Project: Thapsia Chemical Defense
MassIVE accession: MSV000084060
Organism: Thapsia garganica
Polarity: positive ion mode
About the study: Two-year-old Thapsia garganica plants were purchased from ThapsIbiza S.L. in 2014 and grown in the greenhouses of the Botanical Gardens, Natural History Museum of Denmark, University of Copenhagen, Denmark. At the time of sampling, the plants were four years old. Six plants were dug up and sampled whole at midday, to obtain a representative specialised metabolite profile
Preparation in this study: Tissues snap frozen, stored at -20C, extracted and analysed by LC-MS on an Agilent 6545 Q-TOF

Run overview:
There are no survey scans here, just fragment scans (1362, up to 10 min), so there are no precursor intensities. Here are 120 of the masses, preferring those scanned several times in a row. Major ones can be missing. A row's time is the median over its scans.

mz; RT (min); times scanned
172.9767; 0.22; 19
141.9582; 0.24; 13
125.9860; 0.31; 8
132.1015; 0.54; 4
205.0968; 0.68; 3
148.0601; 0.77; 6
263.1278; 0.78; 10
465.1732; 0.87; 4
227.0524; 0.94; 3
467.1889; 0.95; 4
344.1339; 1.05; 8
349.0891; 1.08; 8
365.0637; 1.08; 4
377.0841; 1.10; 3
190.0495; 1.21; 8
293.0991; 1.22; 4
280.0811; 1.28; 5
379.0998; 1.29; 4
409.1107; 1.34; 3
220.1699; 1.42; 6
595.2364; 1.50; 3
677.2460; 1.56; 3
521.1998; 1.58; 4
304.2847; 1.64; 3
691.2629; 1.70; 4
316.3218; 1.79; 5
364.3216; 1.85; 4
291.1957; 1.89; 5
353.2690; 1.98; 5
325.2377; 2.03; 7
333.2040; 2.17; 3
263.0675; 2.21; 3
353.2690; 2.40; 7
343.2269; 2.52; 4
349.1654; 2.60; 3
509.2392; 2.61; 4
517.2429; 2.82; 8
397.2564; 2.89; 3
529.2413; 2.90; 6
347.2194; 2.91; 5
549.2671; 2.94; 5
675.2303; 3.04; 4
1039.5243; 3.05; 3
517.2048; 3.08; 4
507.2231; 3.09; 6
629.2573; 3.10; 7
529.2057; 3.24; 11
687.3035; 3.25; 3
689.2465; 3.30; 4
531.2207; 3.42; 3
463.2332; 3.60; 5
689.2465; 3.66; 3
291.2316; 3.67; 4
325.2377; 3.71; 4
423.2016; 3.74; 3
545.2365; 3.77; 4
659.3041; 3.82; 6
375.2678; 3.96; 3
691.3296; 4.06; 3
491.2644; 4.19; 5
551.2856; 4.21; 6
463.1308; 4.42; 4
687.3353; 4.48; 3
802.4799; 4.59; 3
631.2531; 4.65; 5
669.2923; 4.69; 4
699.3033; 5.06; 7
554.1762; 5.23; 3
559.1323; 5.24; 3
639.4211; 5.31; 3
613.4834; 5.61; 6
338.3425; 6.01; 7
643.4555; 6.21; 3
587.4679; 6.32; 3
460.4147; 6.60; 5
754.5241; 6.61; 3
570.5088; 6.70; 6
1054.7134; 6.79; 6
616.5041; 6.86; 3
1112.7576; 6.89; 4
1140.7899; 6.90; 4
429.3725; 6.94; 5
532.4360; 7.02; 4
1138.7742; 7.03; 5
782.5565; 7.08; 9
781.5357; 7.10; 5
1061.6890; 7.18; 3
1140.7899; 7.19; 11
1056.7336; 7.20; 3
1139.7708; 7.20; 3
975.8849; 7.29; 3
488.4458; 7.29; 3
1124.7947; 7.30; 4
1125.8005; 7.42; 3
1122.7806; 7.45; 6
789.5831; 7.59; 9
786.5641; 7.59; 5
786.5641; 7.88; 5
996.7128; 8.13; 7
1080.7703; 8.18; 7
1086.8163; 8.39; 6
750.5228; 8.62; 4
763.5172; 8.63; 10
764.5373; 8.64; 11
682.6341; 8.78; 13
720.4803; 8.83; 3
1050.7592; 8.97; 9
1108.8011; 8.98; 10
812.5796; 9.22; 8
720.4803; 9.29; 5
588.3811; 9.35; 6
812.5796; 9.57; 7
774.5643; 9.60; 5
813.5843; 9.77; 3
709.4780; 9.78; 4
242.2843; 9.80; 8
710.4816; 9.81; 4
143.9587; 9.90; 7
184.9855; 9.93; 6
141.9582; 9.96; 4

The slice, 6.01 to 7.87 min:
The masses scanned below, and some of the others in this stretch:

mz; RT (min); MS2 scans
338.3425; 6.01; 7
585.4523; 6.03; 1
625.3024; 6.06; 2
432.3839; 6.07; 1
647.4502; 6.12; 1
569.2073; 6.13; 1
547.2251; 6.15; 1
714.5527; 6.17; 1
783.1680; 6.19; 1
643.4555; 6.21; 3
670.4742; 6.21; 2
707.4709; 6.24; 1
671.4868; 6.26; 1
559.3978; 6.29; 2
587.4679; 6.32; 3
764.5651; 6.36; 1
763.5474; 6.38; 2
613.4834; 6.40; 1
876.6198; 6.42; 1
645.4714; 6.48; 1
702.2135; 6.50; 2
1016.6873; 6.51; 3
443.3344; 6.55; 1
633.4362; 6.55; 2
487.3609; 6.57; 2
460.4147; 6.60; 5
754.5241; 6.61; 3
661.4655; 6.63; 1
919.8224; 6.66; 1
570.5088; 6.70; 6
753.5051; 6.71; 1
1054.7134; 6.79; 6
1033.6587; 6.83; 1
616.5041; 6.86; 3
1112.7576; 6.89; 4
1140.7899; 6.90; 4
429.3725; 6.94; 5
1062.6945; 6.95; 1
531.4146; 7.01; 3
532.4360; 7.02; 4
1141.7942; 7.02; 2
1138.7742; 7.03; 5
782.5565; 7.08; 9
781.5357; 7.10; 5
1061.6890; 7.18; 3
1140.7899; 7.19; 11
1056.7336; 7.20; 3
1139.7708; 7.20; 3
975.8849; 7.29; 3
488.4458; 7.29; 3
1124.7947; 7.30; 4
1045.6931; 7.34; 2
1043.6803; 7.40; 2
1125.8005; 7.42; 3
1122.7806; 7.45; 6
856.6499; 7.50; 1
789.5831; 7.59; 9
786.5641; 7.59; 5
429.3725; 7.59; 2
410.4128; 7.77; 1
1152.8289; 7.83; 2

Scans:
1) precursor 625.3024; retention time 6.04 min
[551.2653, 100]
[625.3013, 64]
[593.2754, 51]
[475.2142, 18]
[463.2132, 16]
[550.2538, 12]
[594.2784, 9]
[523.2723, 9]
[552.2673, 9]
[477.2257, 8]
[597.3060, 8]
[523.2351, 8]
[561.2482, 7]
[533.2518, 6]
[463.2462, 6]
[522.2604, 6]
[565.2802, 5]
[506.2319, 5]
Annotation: Likely formula C36H40N4O6 ([M+H]+, ion C36H41N4O6+). Class: Tetrapyrroles and derivatives.
Peak formulas, by exact mass: 506.2319 C33H32NO4+; 523.2351 C31H31N4O4+; 523.2723 C32H35N4O3+; 533.2518 C33H33N4O3+ loss of C3H8O3; 550.2538 C35H36NO5+ loss of CH5N3O; 551.2653 C33H35N4O4+ loss of C3H6O2; 561.2482 C34H33N4O4+; 565.2802 C34H37N4O4+ loss of C2H4O2; 593.2754 C35H37N4O5+ loss of CH4O; 597.3060 C35H41N4O5+ loss of CO; 625.3013 precursor
Possible structures for C36H40N4O6 [M+H]+ (probability): CCC1c2cc3[nH]c4c(c3C)C(=O)C(C(=O)OC)c4c3nc(cc4[nH]c(cc(n2)C1C)c(C(C)=O)c4C)C(C)C3CCC(=O)OC (0.08); COC(=O)CCC1=C(C)c2cc3[nH]c(cc3C)cc3[nH]c(cc4nc(cc1n2)C(CCC(=O)OC)=C4C)c(CCC(=O)OC)c3C (0.04); none of these (0.88)

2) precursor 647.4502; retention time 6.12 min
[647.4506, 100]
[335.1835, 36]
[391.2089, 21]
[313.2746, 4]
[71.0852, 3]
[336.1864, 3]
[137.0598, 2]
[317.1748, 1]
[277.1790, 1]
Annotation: Likely formula C36H64O8 ([M+Na]+, ion C36H64NaO8+).
Peak formulas, by exact mass: 71.0852 C5H11+; 137.0598 C8H9O2+; 313.2746 C19H37O3+; 391.2089 C20H32NaO6+; 647.4506 precursor

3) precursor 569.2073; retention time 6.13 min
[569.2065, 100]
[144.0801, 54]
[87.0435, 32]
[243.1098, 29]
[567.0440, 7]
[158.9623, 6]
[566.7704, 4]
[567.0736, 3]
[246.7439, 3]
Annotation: Best ion formula, uncertain: C30H34ClN2O7+. This scan alone may not settle the call.
Peak formulas, by exact mass: 87.0435 C4H7O2+; 144.0801 C10H10N+; 243.1098 C8H20ClN2O4+; 569.2065 precursor
Possible structures for C30H33ClN2O7 [M+H]+ (probability): CCC(=O)c1ccc(Cl)cc1-c1cc(=O)n(C(CCOC(C)(C)C)C(=O)Nc2ccc(C(=O)O)cc2)cc1OC (0.37); none of these (0.63)

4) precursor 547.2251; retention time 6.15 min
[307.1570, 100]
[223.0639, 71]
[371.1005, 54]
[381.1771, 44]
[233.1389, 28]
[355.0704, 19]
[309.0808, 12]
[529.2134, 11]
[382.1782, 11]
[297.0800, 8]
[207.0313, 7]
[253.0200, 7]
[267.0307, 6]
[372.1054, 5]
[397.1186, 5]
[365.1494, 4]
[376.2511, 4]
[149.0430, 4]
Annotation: Mass differences fit H2O to 529.2134. Tentative formulas, best first: C31H35N2O5S+ 0.18. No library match.

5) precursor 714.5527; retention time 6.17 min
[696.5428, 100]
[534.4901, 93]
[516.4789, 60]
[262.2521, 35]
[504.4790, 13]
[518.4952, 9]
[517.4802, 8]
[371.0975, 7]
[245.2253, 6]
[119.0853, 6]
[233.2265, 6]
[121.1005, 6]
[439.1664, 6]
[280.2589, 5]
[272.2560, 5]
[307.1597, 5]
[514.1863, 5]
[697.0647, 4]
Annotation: A weak lead: HexCer 34:2;O3, C40H75NO9, [M+H]+.
Peak formulas, by exact mass: 119.0853 C9H11+; 121.1005 C9H13+; 233.2265 C17H29+; 245.2253 C18H29+; 262.2521 C18H32N+; 272.2560 C16H34NO2+; 504.4790 C33H62NO2+; 516.4789 C34H62NO2+; 518.4952 C34H64NO2+; 534.4901 C34H64NO3+; 696.5428 C40H74NO8+ loss of H2O

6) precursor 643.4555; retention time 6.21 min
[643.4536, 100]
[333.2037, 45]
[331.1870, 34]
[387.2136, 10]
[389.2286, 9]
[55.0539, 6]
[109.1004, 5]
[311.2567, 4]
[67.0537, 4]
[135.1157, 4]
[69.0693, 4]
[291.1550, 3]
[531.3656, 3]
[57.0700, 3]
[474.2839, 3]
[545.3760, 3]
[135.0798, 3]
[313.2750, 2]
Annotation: Fragments with one fitting formula: 109.1004 C8H13+, 69.0693 C5H9+, 67.0537 C5H7+, 57.0700 C4H9+, 55.0539 C4H7+. Formula: undetermined. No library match.

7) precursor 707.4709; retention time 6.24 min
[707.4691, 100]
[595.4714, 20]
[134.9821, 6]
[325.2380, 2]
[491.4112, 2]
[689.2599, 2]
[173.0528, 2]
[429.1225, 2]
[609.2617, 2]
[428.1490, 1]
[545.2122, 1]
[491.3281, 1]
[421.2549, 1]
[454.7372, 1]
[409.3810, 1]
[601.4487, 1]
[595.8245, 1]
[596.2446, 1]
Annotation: Best ion formula, uncertain: C38H68NaO10+. Another ion of the same compound would help confirm this.
Peak formulas, by exact mass: 325.2380 C19H33O4+; 491.4112 C31H55O4+; 595.4714 C37H64NaO4+; 707.4691 precursor

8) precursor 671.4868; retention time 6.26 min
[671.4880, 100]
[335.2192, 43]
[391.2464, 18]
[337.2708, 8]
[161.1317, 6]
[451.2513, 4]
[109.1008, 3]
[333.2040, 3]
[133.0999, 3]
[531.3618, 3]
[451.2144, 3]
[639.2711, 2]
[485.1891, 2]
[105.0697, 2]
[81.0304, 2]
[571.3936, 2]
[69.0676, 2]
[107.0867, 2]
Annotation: Best ion formula, uncertain: C39H68NaO7+. This scan alone may not settle the call.
Peak formulas, by exact mass: 81.0304 C3H6NaO+; 105.0697 C8H9+; 109.1008 C8H13+; 133.0999 C10H13+; 161.1317 C12H17+; 531.3618 C30H52NaO6+; 571.3936 C33H56NaO6+; 671.4880 precursor
Possible structures for C39H68O7 [M+Na]+ (probability): Uvaricin, CCCCCCCCCCC(OC(C)=O)C1CCC(C2CCC(C(O)CCCCCCCCCCCCC3=CC(C)OC3=O)O2)O1 (0.16); CCCCCCCCCCCCC(OC(C)=O)C1CCC(C(CCCCCCCCCCCCC2=CC(C)OC2=O)OC(C)=O)O1 (0.03); CCCCCCCCCCC(OC(C)=O)C1CCC(C2CCC(C(O)CCCCCCCCCCCCC3C=C(C)OC3=O)O2)O1 (0.03); none of these (0.78)

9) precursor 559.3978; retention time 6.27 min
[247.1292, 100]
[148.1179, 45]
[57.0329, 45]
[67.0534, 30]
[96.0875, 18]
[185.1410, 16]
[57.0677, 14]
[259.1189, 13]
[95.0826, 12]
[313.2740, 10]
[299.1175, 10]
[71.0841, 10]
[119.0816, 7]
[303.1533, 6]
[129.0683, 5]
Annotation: Best ion formula, uncertain: C34H55O6+.

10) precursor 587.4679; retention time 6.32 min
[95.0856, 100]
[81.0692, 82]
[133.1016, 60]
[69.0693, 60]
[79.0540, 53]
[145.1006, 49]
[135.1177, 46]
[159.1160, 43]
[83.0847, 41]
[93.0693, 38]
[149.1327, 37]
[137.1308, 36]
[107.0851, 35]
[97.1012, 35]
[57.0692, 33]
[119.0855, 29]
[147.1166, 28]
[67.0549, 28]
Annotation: Best ion formula, uncertain: C37H63O5+.
Peak formulas, by exact mass: 57.0692 C4H9+; 67.0549 C5H7+; 69.0693 C5H9+; 79.0540 C6H7+; 81.0692 C6H9+; 83.0847 C6H11+; 93.0693 C7H9+; 95.0856 C7H11+; 97.1012 C7H13+; 107.0851 C8H11+; 119.0855 C9H11+; 133.1016 C10H13+; 135.1177 C10H15+; 145.1006 C11H13+; 147.1166 C11H15+; 149.1327 C11H17+; 159.1160 C12H15+

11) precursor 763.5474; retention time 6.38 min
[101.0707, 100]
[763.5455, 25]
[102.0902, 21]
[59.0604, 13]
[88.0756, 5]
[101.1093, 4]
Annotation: Fragments with one fitting formula: 101.0707 C4H9N2O+, 88.0756 C4H10NO+, 59.0604 C2H7N2+. Formula: undetermined. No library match.

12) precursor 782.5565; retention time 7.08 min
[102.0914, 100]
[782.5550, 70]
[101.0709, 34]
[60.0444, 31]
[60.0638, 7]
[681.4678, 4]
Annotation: Fragments with one fitting formula: 101.0709 C4H9N2O+, 60.0444 C2H6NO+. Formula: undetermined. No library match.

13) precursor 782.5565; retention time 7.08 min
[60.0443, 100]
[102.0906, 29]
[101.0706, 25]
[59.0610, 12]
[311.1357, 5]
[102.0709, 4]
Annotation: Fragments with one fitting formula: 101.0706 C4H9N2O+, 60.0443 C2H6NO+, 59.0610 C2H7N2+. Formula: undetermined. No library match.

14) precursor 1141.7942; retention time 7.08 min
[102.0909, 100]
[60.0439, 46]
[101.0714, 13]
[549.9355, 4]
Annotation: Fragments with one fitting formula: 101.0714 C4H9N2O+, 60.0439 C2H6NO+. Formula: undetermined. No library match.

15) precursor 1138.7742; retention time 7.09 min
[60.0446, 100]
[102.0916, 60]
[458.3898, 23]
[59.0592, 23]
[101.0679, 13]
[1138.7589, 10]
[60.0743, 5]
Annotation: Fragments with one fitting formula: 102.0916 C5H12NO+, 60.0446 C2H6NO+, 59.0592 C2H7N2+. Formula: undetermined. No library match.

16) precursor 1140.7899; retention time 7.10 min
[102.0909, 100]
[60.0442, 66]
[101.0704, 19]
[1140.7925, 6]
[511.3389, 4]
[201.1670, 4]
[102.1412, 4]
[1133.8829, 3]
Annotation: Fragments with one fitting formula: 101.0704 C4H9N2O+, 60.0442 C2H6NO+. Formula: undetermined. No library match.

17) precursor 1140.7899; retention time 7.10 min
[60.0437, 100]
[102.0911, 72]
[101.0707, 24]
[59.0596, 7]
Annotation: Fragments with one fitting formula: 101.0707 C4H9N2O+, 60.0437 C2H6NO+, 59.0596 C2H7N2+. Formula: undetermined. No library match.

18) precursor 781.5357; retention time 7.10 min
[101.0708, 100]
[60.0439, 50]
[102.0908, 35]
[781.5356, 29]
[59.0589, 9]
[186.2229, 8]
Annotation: Fragments with one fitting formula: 101.0708 C4H9N2O+, 60.0439 C2H6NO+. Formula: undetermined. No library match.

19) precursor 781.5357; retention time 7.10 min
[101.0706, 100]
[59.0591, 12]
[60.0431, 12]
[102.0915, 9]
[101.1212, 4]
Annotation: Fragments with one fitting formula: 101.0706 C4H9N2O+, 60.0431 C2H6NO+, 59.0591 C2H7N2+. Formula: undetermined. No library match.

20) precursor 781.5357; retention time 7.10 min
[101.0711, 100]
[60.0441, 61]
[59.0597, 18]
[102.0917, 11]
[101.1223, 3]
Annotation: Fragments with one fitting formula: 102.0917 C5H12NO+, 101.0711 C4H9N2O+, 60.0441 C2H6NO+, 59.0597 C2H7N2+. Formula: undetermined. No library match.

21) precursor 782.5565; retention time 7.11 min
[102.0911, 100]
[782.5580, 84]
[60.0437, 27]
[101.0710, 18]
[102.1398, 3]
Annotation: Fragments with one fitting formula: 101.0710 C4H9N2O+, 60.0437 C2H6NO+. Formula: undetermined. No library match.

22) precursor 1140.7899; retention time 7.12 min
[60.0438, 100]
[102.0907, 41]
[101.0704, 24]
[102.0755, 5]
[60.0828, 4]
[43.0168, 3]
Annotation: Fragments with one fitting formula: 101.0704 C4H9N2O+, 60.0438 C2H6NO+. Formula: undetermined. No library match.

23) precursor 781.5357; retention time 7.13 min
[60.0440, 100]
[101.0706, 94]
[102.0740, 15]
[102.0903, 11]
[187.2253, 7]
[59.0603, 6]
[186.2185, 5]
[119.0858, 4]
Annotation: Fragments with one fitting formula: 101.0706 C4H9N2O+, 60.0440 C2H6NO+, 59.0603 C2H7N2+. Formula: undetermined. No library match.

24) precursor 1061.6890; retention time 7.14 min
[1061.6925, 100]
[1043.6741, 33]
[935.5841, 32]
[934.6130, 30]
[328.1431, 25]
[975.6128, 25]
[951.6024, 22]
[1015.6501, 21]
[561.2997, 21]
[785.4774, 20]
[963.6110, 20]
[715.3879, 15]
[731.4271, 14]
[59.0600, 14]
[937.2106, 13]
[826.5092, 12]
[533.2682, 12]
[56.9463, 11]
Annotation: Mass differences fit H2O to 1043.6741, C2H6O to 1015.6501. Fragments with one fitting formula: 59.0600 C2H7N2+. Formula: undetermined. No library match.

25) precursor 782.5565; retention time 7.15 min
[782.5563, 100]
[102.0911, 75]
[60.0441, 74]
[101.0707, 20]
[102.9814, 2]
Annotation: Fragments with one fitting formula: 101.0707 C4H9N2O+, 60.0441 C2H6NO+. Formula: undetermined. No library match.

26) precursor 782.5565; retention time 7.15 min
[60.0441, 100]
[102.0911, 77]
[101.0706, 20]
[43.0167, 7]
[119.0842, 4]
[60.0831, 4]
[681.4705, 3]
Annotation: Fragments with one fitting formula: 101.0706 C4H9N2O+, 60.0441 C2H6NO+, 43.0167 C2H3O+. Formula: undetermined. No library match.

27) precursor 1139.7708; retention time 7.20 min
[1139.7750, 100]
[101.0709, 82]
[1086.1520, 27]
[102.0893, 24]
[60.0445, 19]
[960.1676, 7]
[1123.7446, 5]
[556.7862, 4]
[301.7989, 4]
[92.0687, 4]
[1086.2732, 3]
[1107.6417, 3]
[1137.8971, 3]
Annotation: Fragments with one fitting formula: 101.0709 C4H9N2O+, 60.0445 C2H6NO+. Formula: undetermined. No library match.

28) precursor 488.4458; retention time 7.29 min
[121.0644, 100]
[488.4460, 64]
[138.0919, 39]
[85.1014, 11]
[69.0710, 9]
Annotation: The ion is C32H58NO2+. Class: Phenols.
Peak formulas, by exact mass: 85.1014 C6H13+; 121.0644 C8H9O+; 138.0919 C8H12NO+; 488.4460 precursor

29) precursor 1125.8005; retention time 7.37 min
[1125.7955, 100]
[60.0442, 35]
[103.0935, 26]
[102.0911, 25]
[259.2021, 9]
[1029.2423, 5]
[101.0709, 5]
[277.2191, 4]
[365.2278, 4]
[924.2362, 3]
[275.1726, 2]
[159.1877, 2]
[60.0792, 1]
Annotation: Fragments with one fitting formula: 101.0709 C4H9N2O+, 60.0442 C2H6NO+. Formula: undetermined. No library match.

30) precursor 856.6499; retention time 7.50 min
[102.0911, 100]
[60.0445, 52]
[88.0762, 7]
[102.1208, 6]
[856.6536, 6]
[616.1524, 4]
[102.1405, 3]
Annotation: Fragments with one fitting formula: 88.0762 C4H10NO+, 60.0445 C2H6NO+. Formula: undetermined. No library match.

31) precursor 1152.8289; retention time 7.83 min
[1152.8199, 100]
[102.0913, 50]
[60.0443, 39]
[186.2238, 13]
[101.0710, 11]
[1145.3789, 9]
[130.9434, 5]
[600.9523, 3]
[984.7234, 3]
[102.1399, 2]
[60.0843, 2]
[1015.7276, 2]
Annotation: Fragments with one fitting formula: 101.0710 C4H9N2O+, 60.0443 C2H6NO+. Formula: undetermined. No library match.

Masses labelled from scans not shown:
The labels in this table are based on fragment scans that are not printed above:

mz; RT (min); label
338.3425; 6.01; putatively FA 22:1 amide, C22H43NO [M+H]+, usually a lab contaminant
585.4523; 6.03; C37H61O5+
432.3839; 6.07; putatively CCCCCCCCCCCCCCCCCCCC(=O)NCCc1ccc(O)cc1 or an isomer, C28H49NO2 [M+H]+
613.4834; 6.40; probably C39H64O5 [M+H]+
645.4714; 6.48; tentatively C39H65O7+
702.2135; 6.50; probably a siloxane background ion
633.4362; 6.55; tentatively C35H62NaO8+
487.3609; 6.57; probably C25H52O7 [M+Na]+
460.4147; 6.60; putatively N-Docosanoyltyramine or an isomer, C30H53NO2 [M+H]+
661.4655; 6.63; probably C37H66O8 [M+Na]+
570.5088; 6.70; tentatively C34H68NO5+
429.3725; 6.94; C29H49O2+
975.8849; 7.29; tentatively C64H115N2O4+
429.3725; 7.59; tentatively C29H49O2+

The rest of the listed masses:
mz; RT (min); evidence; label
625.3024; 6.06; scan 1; probably C36H40N4O6 [M+H]+
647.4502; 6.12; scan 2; probably C36H64O8 [M+Na]+
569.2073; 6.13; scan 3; tentatively C30H34ClN2O7+
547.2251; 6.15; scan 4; unassigned
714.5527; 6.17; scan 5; tentatively HexCer 34:2;O3, C40H75NO9 [M+H]+
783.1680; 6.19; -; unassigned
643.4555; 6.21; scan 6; unassigned
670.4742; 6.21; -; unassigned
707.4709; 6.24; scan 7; tentatively C38H68NaO10+
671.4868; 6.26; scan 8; tentatively C39H68NaO7+
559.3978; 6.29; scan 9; tentatively C34H55O6+
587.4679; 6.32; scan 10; tentatively C37H63O5+
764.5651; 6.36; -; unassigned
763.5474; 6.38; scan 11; unassigned
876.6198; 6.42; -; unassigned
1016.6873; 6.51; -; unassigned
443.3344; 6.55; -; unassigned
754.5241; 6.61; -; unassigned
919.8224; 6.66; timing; probably [2M+H]+ of the molecule that gives 460.4147 (putatively N-Docosanoyltyramine or an isomer)
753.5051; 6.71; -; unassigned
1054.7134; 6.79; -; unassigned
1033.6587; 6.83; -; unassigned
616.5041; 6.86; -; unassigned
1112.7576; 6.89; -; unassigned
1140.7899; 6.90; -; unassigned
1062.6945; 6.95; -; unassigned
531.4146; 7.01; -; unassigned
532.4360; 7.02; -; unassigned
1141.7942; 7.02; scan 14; unassigned
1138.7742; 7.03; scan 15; unassigned
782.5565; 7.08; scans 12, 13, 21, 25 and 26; unassigned
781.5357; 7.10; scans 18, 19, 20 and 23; unassigned
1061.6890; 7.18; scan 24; unassigned
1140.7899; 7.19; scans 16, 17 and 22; unassigned
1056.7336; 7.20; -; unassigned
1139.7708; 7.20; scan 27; unassigned
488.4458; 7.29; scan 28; C32H58NO2+
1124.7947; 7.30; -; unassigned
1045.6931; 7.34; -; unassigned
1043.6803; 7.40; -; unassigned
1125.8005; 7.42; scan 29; unassigned
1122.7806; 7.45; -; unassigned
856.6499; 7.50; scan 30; unassigned
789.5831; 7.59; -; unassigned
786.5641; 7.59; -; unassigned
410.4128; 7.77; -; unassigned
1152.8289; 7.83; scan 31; unassigned

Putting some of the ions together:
- At 6.60 min, 2 masses probably come from one molecule, putatively N-Docosanoyltyramine or an isomer (C30H53NO2): 460.4147 [M+H]+ and 919.8224 [2M+H]+.